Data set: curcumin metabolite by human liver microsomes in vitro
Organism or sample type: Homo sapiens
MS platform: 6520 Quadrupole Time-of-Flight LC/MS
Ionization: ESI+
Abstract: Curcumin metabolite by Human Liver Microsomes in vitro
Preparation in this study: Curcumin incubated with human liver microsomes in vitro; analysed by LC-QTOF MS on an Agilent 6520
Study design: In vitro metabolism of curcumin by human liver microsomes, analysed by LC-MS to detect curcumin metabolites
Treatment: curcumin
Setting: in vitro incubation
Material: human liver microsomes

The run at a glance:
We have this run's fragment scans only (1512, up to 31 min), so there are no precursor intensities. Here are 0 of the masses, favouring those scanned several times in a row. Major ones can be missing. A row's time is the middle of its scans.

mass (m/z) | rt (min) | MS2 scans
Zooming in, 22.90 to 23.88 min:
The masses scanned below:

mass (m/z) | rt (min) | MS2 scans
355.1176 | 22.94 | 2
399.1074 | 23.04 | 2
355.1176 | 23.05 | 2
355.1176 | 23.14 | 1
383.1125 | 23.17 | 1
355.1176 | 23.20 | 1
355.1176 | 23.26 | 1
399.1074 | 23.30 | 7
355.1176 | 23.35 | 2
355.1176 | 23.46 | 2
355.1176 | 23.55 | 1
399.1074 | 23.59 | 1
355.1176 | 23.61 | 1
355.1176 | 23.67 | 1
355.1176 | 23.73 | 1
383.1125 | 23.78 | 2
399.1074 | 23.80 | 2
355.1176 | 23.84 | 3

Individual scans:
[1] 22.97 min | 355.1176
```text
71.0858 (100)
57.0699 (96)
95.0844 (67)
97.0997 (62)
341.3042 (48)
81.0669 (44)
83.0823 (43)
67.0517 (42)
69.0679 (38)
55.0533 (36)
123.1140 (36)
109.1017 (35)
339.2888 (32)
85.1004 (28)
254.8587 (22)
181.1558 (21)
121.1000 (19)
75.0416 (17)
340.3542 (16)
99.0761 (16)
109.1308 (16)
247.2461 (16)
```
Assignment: Ion formula probably C20H19O6+. Much of the strong signal is not assigned to this ion.

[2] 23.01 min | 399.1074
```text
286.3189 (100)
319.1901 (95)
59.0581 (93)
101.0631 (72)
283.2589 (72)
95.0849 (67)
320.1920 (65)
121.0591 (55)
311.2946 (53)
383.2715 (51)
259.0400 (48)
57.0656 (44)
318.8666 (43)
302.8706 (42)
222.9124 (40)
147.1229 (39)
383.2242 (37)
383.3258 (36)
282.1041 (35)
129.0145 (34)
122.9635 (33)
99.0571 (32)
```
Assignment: Low-mass fragments fit 147.1229 C5H15N4O+, 95.0849 C7H11+. No formula scored well. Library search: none.

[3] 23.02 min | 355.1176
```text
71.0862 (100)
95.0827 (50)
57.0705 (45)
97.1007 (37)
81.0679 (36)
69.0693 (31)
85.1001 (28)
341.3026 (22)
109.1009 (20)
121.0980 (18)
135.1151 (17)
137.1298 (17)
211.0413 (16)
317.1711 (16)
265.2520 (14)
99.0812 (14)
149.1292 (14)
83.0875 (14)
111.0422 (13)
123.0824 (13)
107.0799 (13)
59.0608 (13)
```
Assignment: Ion formula probably C20H19O6+. Much of the strong signal is not assigned to this ion.

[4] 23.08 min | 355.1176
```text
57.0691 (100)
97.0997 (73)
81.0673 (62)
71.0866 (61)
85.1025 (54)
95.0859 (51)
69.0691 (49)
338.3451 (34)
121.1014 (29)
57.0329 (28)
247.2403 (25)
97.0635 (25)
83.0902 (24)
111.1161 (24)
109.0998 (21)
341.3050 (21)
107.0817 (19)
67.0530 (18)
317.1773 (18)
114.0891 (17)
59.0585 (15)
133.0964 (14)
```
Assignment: Ion formula probably C20H19O6+.

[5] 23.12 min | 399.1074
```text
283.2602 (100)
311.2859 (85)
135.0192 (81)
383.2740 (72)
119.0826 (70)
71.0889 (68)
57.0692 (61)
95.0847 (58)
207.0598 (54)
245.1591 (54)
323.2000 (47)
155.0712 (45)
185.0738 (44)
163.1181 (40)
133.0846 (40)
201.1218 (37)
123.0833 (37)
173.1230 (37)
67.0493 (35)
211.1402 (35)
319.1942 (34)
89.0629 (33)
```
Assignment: Low-mass fragments fit 95.0847 C7H11+, 57.0692 C4H9+. No formula scored well. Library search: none.

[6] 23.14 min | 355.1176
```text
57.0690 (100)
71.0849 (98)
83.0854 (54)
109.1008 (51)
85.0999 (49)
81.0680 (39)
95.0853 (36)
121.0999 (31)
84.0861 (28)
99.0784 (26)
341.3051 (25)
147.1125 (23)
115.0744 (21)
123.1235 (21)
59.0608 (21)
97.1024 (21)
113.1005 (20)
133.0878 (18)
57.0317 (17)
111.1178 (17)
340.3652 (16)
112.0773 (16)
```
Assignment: Ion formula probably C20H19O6+.

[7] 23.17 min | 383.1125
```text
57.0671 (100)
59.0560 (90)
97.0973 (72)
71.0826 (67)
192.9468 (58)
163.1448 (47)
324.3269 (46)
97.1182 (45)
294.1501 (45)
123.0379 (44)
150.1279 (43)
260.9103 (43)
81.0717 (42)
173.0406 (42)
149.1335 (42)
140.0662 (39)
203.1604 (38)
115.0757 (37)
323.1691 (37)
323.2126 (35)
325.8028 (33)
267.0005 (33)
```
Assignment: Ion formula probably C21H19O7+. Much of the strong signal is not assigned to this ion.

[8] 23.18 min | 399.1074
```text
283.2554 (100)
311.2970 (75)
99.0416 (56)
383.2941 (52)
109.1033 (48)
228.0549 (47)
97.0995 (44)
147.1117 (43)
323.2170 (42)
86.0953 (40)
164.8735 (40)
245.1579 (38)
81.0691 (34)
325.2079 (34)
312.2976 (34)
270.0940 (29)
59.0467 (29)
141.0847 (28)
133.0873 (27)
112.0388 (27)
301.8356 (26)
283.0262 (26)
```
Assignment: Low-mass fragments fit 147.1117 C6H15N2O2+, 112.0388 C5H6NO2+, 86.0953 C5H12N+, 81.0691 C6H9+. No formula scored well. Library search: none.

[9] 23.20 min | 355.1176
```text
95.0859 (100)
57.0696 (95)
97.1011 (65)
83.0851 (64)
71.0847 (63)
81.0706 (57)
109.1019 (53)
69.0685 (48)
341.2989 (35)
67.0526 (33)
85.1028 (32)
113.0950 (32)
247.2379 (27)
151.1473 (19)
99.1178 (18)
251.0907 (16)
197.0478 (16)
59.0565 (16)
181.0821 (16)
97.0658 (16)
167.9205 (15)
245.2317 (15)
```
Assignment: Ion formula probably C20H19O6+.

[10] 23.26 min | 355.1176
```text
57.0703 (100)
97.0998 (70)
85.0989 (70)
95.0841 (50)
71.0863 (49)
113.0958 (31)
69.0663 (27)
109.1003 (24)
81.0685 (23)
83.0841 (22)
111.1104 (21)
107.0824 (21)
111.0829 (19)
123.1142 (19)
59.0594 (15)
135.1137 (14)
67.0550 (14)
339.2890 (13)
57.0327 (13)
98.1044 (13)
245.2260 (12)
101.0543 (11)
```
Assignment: Ion formula probably C20H19O6+.

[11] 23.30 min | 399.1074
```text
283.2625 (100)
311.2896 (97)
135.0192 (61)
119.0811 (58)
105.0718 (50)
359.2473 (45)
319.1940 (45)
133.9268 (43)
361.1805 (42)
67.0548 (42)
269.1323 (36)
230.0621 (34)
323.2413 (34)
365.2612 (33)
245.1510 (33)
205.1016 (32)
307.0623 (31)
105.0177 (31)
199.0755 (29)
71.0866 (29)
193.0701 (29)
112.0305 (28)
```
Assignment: Low-mass fragments fit 119.0811 C4H11N2O2+, 105.0177 C3H5O4+, 67.0548 C5H7+. No formula scored well. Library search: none.

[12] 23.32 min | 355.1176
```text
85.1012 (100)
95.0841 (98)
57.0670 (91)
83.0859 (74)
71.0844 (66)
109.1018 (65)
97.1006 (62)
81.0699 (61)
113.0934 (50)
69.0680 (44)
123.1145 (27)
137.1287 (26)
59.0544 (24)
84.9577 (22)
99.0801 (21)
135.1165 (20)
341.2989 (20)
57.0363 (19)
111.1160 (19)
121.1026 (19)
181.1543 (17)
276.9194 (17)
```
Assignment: Ion formula probably C20H19O6+.

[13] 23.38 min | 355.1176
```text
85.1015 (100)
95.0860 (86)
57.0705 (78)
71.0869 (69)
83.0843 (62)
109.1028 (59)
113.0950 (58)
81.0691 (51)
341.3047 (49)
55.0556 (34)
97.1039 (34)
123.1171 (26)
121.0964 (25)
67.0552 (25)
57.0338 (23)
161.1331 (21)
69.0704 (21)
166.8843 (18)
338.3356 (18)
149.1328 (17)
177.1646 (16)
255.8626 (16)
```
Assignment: Ion formula probably C20H19O6+.

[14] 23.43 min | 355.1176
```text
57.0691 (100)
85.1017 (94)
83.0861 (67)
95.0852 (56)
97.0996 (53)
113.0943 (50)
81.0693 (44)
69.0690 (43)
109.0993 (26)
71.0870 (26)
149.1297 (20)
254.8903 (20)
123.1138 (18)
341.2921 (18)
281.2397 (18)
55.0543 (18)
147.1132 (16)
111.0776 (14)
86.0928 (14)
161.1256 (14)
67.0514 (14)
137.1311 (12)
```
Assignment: Ion formula probably C20H19O6+.

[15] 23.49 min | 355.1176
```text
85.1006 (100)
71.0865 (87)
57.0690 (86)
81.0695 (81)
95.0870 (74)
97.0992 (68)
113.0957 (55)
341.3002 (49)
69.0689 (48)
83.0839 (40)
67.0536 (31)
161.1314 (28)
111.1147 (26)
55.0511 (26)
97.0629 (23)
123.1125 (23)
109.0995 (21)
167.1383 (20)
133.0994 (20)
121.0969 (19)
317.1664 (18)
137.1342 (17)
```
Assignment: Ion formula probably C20H19O6+.

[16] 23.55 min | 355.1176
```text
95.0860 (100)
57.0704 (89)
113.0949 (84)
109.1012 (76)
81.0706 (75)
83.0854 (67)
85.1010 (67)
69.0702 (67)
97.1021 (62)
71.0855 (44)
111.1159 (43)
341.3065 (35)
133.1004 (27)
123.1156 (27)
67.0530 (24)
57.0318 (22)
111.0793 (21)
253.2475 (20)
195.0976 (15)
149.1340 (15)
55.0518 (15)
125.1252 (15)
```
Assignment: Ion formula probably C20H19O6+.
Peak assignments:
57.0704 = C4H9+
69.0702 = C5H9+
71.0855 = C5H11+
81.0706 = C6H9+
83.0854 = C6H11+
95.0860 = C7H11+
109.1012 = C8H13+
111.0793 = C7H11O+
133.1004 = C10H13+

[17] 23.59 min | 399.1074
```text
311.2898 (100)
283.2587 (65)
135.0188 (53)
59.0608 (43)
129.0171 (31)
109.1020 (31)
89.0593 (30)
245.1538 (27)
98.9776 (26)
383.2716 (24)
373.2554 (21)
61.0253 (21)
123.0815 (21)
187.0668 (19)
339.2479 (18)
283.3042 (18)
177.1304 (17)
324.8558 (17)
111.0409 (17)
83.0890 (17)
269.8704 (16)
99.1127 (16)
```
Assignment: Low-mass fragments fit 89.0593 C4H9O2+, 59.0608 C2H7N2+. No formula scored well. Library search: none.

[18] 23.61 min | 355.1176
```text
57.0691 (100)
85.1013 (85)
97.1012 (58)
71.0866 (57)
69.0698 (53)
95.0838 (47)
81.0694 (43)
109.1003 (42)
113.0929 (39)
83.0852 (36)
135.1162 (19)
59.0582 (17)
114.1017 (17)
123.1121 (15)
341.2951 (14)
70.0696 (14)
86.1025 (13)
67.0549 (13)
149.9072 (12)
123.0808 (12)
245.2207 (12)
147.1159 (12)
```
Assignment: Ion formula probably C20H19O6+.

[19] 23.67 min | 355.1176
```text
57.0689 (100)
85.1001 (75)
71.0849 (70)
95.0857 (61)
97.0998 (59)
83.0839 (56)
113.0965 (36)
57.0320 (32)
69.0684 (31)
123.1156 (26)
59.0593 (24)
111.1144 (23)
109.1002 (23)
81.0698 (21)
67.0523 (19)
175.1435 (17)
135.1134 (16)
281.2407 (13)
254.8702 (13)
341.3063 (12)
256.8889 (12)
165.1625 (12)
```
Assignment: Ion formula probably C20H19O6+.

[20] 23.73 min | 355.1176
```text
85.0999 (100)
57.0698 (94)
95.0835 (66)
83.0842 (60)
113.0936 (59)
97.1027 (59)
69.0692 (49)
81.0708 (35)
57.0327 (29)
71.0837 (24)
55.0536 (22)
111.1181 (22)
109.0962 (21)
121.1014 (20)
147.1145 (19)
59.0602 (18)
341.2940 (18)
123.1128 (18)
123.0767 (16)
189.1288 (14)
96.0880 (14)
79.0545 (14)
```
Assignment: Low-mass fragments fit 121.1014 C9H13+, 85.0999 C6H13+, 79.0545 C6H7+, 69.0692 C5H9+, 59.0602 C2H7N2+, 57.0698 C4H9+, 57.0327 C3H5O+, 55.0536 C4H7+. No formula scored well. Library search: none.

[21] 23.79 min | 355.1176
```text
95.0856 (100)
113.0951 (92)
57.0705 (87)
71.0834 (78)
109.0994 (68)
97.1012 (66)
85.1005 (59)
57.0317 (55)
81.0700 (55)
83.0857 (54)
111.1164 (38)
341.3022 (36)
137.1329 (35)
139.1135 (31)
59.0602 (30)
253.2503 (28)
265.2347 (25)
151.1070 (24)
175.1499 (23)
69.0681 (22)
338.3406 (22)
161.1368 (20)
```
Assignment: Ion formula probably C20H19O6+. Much of the strong signal is not assigned to this ion.

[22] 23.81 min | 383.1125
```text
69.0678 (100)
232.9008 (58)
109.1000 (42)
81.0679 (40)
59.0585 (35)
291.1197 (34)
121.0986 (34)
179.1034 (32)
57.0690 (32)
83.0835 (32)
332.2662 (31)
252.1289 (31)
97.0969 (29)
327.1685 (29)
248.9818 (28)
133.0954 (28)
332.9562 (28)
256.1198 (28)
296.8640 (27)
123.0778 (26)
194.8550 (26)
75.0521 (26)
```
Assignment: Low-mass fragments fit 109.1000 C8H13+, 57.0690 C4H9+. No formula scored well. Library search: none.

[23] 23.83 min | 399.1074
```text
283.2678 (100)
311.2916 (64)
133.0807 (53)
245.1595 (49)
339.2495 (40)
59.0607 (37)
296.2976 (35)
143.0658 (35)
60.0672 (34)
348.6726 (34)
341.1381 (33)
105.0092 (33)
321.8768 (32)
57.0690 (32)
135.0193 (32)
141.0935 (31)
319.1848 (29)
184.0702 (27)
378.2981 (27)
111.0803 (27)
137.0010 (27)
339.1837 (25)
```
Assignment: Low-mass fragments fit 59.0607 C2H7N2+, 57.0690 C4H9+. No formula scored well. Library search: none.

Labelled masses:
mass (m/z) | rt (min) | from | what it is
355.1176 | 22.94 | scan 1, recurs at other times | tentatively C20H19O6+ (the spectrum may be mixed) (perhaps background, or a peak's tail)
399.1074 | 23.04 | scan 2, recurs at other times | not assigned (perhaps background, or a peak's tail)
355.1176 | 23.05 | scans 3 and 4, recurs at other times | tentatively C20H19O6+ (the spectrum may be mixed) (perhaps background, or a peak's tail)
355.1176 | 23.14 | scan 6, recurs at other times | tentatively C20H19O6+ (perhaps background, or a peak's tail)
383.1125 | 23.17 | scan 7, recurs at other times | tentatively C21H19O7+ (the spectrum may be mixed) (perhaps background, or a peak's tail)
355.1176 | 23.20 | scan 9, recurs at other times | tentatively C20H19O6+ (perhaps background, or a peak's tail)
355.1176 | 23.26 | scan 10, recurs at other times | tentatively C20H19O6+ (perhaps background, or a peak's tail)
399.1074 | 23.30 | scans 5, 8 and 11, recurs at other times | not assigned (perhaps background, or a peak's tail)
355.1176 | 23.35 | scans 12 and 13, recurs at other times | tentatively C20H19O6+ (perhaps background, or a peak's tail)
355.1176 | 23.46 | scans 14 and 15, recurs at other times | tentatively C20H19O6+ (perhaps background, or a peak's tail)
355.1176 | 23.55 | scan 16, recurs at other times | tentatively C20H19O6+ (perhaps background, or a peak's tail)
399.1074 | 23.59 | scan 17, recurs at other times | not assigned (perhaps background, or a peak's tail)
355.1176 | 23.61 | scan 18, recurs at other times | tentatively C20H19O6+ (perhaps background, or a peak's tail)
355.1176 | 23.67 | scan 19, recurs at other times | tentatively C20H19O6+ (perhaps background, or a peak's tail)
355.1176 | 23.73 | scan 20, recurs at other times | not assigned (perhaps background, or a peak's tail)
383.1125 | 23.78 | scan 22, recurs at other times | not assigned (perhaps background, or a peak's tail)
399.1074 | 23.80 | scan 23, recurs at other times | not assigned (perhaps background, or a peak's tail)
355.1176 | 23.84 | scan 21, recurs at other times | tentatively C20H19O6+ (the spectrum may be mixed) (perhaps background, or a peak's tail)